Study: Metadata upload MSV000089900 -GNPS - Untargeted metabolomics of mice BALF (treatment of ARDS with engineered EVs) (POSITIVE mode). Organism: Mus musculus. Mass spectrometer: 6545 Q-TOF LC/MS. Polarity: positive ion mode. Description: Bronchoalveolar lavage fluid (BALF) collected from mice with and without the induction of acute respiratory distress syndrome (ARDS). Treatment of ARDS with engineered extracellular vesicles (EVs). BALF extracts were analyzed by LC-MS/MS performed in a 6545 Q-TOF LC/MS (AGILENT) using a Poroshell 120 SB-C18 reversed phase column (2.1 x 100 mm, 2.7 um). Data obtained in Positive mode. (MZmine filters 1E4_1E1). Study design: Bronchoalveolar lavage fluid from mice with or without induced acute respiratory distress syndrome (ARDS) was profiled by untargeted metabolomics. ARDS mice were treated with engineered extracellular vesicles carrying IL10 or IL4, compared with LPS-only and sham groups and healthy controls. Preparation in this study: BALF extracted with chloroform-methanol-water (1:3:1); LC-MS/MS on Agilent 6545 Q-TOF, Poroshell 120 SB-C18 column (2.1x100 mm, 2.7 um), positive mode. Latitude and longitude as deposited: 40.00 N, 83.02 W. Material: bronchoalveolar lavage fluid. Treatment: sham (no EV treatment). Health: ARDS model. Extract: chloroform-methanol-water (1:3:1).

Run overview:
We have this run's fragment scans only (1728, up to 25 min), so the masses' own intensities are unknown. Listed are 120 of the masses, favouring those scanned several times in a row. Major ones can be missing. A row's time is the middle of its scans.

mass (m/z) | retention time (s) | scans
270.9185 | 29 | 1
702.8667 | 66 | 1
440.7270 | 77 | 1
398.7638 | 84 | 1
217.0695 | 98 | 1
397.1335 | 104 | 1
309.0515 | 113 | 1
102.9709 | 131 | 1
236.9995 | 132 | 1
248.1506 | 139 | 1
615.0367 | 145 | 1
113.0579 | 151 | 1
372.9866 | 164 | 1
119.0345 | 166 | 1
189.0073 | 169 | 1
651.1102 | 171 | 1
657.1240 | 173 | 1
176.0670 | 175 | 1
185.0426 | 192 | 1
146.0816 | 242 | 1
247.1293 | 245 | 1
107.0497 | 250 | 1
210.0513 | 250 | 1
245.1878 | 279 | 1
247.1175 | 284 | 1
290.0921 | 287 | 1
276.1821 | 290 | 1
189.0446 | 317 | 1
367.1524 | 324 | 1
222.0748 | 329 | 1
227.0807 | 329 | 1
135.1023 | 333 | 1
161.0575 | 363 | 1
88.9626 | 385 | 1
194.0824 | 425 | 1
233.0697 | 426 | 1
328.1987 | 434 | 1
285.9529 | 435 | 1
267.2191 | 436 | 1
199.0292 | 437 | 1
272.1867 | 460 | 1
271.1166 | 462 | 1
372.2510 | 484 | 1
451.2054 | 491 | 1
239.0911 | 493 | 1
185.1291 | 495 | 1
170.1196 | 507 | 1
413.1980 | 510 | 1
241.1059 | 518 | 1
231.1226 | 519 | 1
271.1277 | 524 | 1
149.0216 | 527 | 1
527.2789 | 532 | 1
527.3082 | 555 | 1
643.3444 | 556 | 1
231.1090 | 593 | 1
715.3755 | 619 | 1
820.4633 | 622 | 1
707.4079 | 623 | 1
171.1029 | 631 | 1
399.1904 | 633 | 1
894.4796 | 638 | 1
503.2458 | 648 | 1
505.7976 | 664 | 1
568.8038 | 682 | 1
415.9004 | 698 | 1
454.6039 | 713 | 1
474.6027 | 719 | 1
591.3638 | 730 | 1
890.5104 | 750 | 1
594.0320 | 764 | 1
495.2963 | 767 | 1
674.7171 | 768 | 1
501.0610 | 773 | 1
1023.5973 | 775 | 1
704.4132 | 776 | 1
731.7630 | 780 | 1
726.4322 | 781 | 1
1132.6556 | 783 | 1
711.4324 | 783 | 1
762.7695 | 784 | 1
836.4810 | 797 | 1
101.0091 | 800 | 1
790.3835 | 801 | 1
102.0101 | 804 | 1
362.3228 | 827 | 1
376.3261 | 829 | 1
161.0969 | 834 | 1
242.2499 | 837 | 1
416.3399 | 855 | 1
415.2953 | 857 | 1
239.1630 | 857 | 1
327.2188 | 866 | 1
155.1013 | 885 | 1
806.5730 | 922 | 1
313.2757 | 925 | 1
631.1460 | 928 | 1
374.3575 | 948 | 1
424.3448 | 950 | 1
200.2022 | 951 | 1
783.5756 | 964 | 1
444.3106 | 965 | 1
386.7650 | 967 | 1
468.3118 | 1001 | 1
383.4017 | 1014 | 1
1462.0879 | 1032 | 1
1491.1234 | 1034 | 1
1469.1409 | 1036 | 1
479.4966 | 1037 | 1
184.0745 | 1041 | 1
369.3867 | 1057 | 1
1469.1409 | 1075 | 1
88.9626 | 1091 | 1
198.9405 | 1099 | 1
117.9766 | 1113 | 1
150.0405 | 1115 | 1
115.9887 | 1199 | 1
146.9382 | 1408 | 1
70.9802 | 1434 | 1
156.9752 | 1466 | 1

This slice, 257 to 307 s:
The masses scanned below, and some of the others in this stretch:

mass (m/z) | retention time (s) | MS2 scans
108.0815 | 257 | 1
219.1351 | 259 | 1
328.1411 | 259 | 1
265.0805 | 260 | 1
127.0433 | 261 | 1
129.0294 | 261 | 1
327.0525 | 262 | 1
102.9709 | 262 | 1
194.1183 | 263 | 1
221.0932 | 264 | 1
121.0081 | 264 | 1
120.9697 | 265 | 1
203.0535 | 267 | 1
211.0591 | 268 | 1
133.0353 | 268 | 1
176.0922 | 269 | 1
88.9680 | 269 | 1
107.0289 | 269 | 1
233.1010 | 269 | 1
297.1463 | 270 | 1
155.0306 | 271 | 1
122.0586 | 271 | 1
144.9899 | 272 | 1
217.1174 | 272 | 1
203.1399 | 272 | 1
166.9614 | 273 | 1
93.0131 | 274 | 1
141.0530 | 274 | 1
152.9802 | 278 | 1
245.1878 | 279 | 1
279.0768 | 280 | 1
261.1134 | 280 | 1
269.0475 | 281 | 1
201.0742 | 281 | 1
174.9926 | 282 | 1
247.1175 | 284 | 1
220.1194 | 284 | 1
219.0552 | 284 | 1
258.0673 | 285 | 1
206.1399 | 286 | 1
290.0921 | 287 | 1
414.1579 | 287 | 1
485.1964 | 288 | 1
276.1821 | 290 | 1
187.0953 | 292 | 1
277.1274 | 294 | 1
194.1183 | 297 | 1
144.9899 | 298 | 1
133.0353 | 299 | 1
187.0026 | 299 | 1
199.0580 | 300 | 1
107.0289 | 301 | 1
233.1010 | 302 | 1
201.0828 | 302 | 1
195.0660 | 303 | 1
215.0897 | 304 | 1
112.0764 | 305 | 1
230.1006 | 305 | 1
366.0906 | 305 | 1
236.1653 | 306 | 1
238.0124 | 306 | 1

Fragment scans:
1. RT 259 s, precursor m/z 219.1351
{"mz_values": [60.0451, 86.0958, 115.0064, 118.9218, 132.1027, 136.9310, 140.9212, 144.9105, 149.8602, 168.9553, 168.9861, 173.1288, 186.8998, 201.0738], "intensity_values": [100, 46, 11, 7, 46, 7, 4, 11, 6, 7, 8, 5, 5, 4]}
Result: Tentatively Serylleucine, CC(C)CC(NC(=O)C(N)CO)C(=O)O or a related isomer (C9H18N2O4, [M+H]+). Confidence 0.69. Likely class: Carboxylic acids and derivatives. This scan alone may not settle the call.
Assigned peaks:
- 60.0451 C2H6NO+
- 86.0958 C5H12N+
- 132.1027 C6H14NO2+
- 173.1288 C8H17N2O2+
Ranked candidates for C9H18N2O4 [M+H]+:
- Serylleucine, CC(C)CC(NC(=O)C(N)CO)C(=O)O 35%
- CCC(C)C(NC(=O)CNCO)C(=O)O (in silico) 3%
- none of these 62%

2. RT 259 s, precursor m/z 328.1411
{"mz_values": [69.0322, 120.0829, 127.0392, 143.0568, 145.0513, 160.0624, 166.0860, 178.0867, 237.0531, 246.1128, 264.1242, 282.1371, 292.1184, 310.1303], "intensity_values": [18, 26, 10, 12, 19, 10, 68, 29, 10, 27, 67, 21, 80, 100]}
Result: C15H22NO7+; most likely C15H21NO7 as [M+H]+. No structure assigned. Confidence 0.77. Likely class: Carboxylic acids and derivatives.
Assigned peaks:
- 127.0392 C6H7O3+
- 166.0860 C9H12NO2+
- 178.0867 C10H12NO2+
- 246.1128 C14H16NO3+
- 264.1242 C14H18NO4+
- 292.1184 C15H18NO5+
- 310.1303 C15H20NO6+
Ranked candidates for C15H21NO7 [M+H]+:
- O=CC(NC(Cc1ccccc1)C(=O)O)C(O)C(O)C(O)CO 21%
- none of these 79%

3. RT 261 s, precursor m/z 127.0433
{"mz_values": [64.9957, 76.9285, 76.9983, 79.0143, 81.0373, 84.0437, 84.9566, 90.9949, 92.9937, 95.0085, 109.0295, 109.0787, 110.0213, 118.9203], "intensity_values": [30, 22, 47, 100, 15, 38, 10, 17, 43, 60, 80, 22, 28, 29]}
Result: Mass differences fit CH2O2 to 81.0373.

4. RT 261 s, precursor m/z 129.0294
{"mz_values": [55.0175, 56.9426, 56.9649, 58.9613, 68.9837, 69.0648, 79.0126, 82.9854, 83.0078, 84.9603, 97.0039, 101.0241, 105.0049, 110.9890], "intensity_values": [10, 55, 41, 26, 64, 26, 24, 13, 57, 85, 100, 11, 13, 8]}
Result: Likely inorganic or metal-containing ion. This scan alone may not settle the call. Confidence 0.73.

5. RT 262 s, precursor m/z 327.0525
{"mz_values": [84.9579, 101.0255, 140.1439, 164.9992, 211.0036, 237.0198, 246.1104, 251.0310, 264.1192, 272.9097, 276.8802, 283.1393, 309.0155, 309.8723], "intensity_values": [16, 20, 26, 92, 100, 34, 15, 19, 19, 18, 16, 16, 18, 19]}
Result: Mass differences fit C6H10O5 to 164.9992.

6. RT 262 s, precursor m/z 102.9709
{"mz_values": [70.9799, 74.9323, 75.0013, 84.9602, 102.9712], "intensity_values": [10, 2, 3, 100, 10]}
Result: Likely inorganic or metal-containing ion. Confidence 0.80.

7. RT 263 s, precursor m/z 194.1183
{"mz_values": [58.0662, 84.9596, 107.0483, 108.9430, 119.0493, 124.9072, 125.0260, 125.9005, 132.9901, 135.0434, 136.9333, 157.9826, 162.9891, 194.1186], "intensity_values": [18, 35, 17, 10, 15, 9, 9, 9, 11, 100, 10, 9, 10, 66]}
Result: C11H16NO2+; most likely C11H15NO2 as [M+H]+. No structure assigned.

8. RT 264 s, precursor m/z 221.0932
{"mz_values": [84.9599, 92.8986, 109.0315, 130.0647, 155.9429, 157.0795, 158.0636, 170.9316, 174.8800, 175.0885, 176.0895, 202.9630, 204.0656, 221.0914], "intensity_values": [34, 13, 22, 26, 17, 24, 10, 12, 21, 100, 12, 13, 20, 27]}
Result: C11H13N2O3+; most likely C11H12N2O3 as [M+H]+. No structure assigned.

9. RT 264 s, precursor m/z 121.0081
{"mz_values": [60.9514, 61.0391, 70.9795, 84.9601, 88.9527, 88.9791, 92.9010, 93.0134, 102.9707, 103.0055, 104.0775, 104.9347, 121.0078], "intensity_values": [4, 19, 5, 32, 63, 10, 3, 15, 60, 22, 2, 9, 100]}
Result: Likely inorganic or metal-containing ion. Confidence 0.80.

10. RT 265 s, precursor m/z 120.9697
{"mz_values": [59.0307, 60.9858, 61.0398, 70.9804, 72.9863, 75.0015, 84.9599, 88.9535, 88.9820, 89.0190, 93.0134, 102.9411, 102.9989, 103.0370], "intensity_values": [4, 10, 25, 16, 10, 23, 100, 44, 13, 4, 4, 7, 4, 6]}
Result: Likely inorganic or metal-containing ion. Confidence 0.80.

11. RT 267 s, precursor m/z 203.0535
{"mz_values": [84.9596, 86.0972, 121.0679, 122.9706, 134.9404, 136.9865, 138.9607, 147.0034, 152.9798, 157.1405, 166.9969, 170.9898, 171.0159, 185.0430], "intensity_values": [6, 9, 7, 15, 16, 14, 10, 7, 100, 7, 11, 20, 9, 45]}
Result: Best ion formula, uncertain: C6H12NaO6+. The call may need more than this one scan. Some main peaks are unassigned, so the spectrum may be mixed.

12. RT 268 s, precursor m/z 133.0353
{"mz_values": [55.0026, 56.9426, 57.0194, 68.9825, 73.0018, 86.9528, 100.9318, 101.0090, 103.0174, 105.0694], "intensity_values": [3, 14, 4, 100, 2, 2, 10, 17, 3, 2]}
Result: Reads as magnesium adduct ion (MgC3H9O4+). Confidence 0.74.

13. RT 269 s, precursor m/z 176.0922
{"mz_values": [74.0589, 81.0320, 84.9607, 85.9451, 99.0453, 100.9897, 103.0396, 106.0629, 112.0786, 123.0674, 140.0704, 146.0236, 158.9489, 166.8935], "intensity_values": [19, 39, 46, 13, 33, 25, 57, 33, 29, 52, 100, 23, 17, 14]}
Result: Best ion formula, uncertain: C7H14NO4+. Confidence 0.84.
Assigned peaks:
- 99.0453 C5H7O2+
- 103.0396 C4H7O3+
- 123.0674 C7H9NO+•
- 140.0704 C7H10NO2+

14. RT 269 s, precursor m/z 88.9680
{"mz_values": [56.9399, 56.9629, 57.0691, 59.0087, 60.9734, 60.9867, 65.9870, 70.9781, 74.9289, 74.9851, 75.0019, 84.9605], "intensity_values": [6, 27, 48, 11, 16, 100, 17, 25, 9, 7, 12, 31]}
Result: Likely inorganic or metal-containing ion. Confidence 0.80.

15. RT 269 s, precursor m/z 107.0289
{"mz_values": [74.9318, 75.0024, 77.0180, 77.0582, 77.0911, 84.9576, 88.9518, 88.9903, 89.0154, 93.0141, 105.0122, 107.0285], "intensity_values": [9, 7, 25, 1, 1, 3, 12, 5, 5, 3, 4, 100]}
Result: Mass differences fit CH2O to 77.0180, CH4O to 75.0024.

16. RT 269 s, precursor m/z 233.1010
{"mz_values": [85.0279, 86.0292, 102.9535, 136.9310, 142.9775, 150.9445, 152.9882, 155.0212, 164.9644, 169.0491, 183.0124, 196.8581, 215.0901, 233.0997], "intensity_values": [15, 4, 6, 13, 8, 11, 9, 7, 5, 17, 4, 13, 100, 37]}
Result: Best ion formula, uncertain: C8H18NaO6+. Confidence 0.51.
Assigned peaks:
- 85.0279 C4H5O2+
- 215.0901 C8H16NaO5+
- 233.0997 precursor

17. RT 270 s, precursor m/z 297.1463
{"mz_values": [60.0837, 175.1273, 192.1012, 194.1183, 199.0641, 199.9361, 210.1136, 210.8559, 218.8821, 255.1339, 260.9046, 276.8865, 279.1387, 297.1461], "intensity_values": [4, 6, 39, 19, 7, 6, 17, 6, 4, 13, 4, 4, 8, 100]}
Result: Best ion formula, uncertain: C14H21N2O5+. This scan alone may not settle the call.

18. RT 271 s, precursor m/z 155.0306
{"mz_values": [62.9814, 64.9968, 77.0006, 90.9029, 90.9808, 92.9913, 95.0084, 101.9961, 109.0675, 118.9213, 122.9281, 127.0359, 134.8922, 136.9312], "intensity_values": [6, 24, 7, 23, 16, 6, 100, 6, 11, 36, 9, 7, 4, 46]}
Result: Likely inorganic or metal-containing ion. This scan alone may not settle the call. Confidence 0.77.

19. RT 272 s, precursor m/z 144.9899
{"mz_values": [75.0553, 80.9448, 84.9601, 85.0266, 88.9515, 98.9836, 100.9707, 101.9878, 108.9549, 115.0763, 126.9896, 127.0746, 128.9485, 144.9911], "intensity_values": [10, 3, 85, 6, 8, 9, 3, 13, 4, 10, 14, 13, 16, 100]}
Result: Likely inorganic or metal-containing ion. This scan alone may not settle the call. Confidence 0.51.

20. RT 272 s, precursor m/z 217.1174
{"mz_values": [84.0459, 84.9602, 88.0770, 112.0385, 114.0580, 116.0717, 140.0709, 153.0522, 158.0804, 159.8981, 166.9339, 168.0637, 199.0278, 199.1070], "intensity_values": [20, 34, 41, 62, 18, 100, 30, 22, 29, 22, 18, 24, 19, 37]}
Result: Mass differences fit H2O to 199.1070.

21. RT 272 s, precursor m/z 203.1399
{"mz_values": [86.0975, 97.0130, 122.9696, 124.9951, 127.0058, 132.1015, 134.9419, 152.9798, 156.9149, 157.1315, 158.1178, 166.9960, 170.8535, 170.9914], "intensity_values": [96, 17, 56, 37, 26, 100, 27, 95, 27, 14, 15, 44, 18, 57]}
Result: C9H19N2O3+; most likely C9H18N2O3 as [M+H]+. No structure assigned. Some main peaks are unassigned, so the spectrum may be mixed.

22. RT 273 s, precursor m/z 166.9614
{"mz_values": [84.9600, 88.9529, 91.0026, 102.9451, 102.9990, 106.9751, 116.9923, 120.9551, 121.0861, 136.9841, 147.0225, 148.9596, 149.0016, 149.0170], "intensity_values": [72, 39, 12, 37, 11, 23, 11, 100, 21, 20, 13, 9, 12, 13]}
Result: Mass differences fit CH2O2 to 120.9551, CH2O2 + H2O to 102.9451.

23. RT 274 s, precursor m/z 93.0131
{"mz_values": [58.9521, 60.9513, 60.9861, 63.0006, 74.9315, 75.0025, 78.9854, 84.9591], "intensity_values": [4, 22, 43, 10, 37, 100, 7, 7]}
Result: Mass differences fit H2O to 75.0025, CH4O to 60.9861.

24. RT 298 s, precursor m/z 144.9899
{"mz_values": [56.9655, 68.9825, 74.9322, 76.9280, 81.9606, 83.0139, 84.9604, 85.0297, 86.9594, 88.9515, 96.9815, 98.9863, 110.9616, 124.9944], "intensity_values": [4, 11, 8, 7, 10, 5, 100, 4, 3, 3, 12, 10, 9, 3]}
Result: Likely inorganic or metal-containing ion. Confidence 0.80.

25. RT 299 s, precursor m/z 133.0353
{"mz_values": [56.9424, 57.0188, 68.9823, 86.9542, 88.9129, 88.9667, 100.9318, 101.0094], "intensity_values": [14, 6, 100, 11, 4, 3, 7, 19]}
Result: Reads as magnesium adduct ion (MgC3H9O4+). Confidence 0.74.

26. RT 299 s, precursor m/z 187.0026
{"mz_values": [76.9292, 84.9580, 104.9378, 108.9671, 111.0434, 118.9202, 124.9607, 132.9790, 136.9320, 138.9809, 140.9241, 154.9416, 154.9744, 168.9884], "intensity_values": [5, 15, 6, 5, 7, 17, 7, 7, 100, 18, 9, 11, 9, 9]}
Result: Best ion formula, uncertain: C5H4ClN4O2+. Some main peaks are unassigned, so the spectrum may be mixed.

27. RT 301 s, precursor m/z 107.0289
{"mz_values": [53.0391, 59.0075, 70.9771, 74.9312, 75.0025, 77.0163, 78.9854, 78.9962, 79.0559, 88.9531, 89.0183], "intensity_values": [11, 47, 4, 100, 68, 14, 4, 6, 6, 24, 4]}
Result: Mass differences fit CH4O to 75.0025.

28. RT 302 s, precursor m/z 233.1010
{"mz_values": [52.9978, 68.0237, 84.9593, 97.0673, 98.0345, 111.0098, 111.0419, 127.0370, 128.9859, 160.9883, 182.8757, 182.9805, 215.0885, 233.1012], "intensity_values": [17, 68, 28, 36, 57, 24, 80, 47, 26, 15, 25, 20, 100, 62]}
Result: Best ion formula, uncertain: C8H18NaO6+. Confidence 0.71.
Assigned peaks:
- 111.0419 C4H8NaO2+
- 127.0370 C4H8NaO3+
- 215.0885 C8H16NaO5+
- 233.1012 precursor
Ranked candidates for C8H18O6 [M+Na]+:
- Methyl ethyl ketone peroxide, CCC(C)(OO)OOC(C)(CC)OO 34%
- none of these 66%

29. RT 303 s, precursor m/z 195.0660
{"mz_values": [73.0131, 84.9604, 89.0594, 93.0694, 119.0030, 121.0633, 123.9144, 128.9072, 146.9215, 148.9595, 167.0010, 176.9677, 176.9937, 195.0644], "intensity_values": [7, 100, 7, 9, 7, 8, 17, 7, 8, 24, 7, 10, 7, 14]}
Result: Not annotated.

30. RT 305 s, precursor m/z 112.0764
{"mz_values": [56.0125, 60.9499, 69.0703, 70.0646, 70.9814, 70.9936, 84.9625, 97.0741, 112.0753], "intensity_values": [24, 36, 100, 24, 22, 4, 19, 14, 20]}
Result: C6H10NO+; most likely C6H9NO as [M+H]+. No structure assigned. Confidence 0.91.
Assigned peaks:
- 56.0125 C2H2NO+
- 69.0703 C5H9+
- 70.0646 C4H8N+
- 112.0753 precursor
Ranked candidates for C6H9NO [M+H]+:
- 1-(isocyanatomethyl)-1-methylcyclopropane, CC1(CN=C=O)CC1 17%
- 1-isocyanato-3-methylbut-1-ene, CC(C)C=CN=C=O 16%
- 1-(isocyanatomethyl)-2-methylcyclopropane, CC1CC1CN=C=O 9%
- 1-azabicyclo[2.2.1]heptan-2-one, O=C1CC2CCN1C2 6%
- 1-isocyanato-2-methylcyclobutane, CC1CCC1N=C=O 5%
- none of these 47%

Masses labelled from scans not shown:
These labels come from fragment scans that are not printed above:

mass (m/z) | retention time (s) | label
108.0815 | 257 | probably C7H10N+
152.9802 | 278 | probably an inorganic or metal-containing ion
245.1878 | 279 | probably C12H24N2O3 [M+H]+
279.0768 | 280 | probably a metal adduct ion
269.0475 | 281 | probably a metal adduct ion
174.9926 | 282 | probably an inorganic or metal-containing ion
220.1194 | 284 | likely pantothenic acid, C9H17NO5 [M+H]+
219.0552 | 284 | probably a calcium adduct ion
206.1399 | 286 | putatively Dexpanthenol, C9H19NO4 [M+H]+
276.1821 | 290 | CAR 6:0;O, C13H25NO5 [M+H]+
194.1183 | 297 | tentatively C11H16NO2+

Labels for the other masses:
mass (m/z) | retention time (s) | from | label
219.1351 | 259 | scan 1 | tentatively Serylleucine or an isomer, C9H18N2O4 [M+H]+
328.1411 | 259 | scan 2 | probably C15H21NO7 [M+H]+
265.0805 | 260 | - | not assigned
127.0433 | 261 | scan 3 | not assigned
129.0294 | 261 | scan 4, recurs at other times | probably an inorganic or metal-containing ion (perhaps background, or a peak's tail)
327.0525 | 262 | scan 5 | not assigned
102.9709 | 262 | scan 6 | probably an inorganic or metal-containing ion
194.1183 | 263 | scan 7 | probably C11H15NO2 [M+H]+
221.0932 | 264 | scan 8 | probably C11H12N2O3 [M+H]+
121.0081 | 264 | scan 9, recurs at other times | probably an inorganic or metal-containing ion (perhaps background, or a peak's tail)
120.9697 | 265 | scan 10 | probably an inorganic or metal-containing ion
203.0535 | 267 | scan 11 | tentatively C6H12NaO6+ (the spectrum may be mixed)
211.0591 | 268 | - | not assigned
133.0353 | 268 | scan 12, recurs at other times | probably a magnesium adduct ion (perhaps background, or a peak's tail)
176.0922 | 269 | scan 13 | tentatively C7H14NO4+
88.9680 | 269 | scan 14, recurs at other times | probably an inorganic or metal-containing ion (perhaps background, or a peak's tail)
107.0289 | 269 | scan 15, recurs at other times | not assigned (perhaps background, or a peak's tail)
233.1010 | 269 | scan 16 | tentatively C8H18NaO6+, in a PEG-type series, so probably a contaminant
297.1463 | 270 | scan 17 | tentatively C14H21N2O5+
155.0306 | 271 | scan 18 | probably an inorganic or metal-containing ion
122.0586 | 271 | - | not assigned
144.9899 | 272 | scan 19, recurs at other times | probably an inorganic or metal-containing ion (perhaps background, or a peak's tail)
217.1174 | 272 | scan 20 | not assigned
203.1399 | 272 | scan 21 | probably C9H18N2O3 [M+H]+ (the spectrum may be mixed)
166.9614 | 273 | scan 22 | not assigned
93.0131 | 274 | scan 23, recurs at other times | not assigned (perhaps background, or a peak's tail)
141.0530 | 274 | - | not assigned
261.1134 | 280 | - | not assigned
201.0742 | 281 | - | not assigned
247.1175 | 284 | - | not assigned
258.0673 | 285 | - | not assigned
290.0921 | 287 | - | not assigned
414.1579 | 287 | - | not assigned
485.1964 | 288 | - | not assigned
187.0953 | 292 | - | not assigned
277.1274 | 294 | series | probably a PEG-type polymer or detergent, one of a series with steps of C2H4O
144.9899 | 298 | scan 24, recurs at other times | probably an inorganic or metal-containing ion (perhaps background, or a peak's tail)
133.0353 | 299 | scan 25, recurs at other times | probably a magnesium adduct ion (perhaps background, or a peak's tail)
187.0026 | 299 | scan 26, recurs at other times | tentatively C5H4ClN4O2+ (the spectrum may be mixed) (perhaps background, or a peak's tail)
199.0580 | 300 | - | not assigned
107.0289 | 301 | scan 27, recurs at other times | not assigned (perhaps background, or a peak's tail)
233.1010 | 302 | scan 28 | tentatively C8H18NaO6+, in a PEG-type series, so probably a contaminant
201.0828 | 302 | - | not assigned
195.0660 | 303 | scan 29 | not assigned
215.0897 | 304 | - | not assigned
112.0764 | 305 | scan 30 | probably C6H9NO [M+H]+
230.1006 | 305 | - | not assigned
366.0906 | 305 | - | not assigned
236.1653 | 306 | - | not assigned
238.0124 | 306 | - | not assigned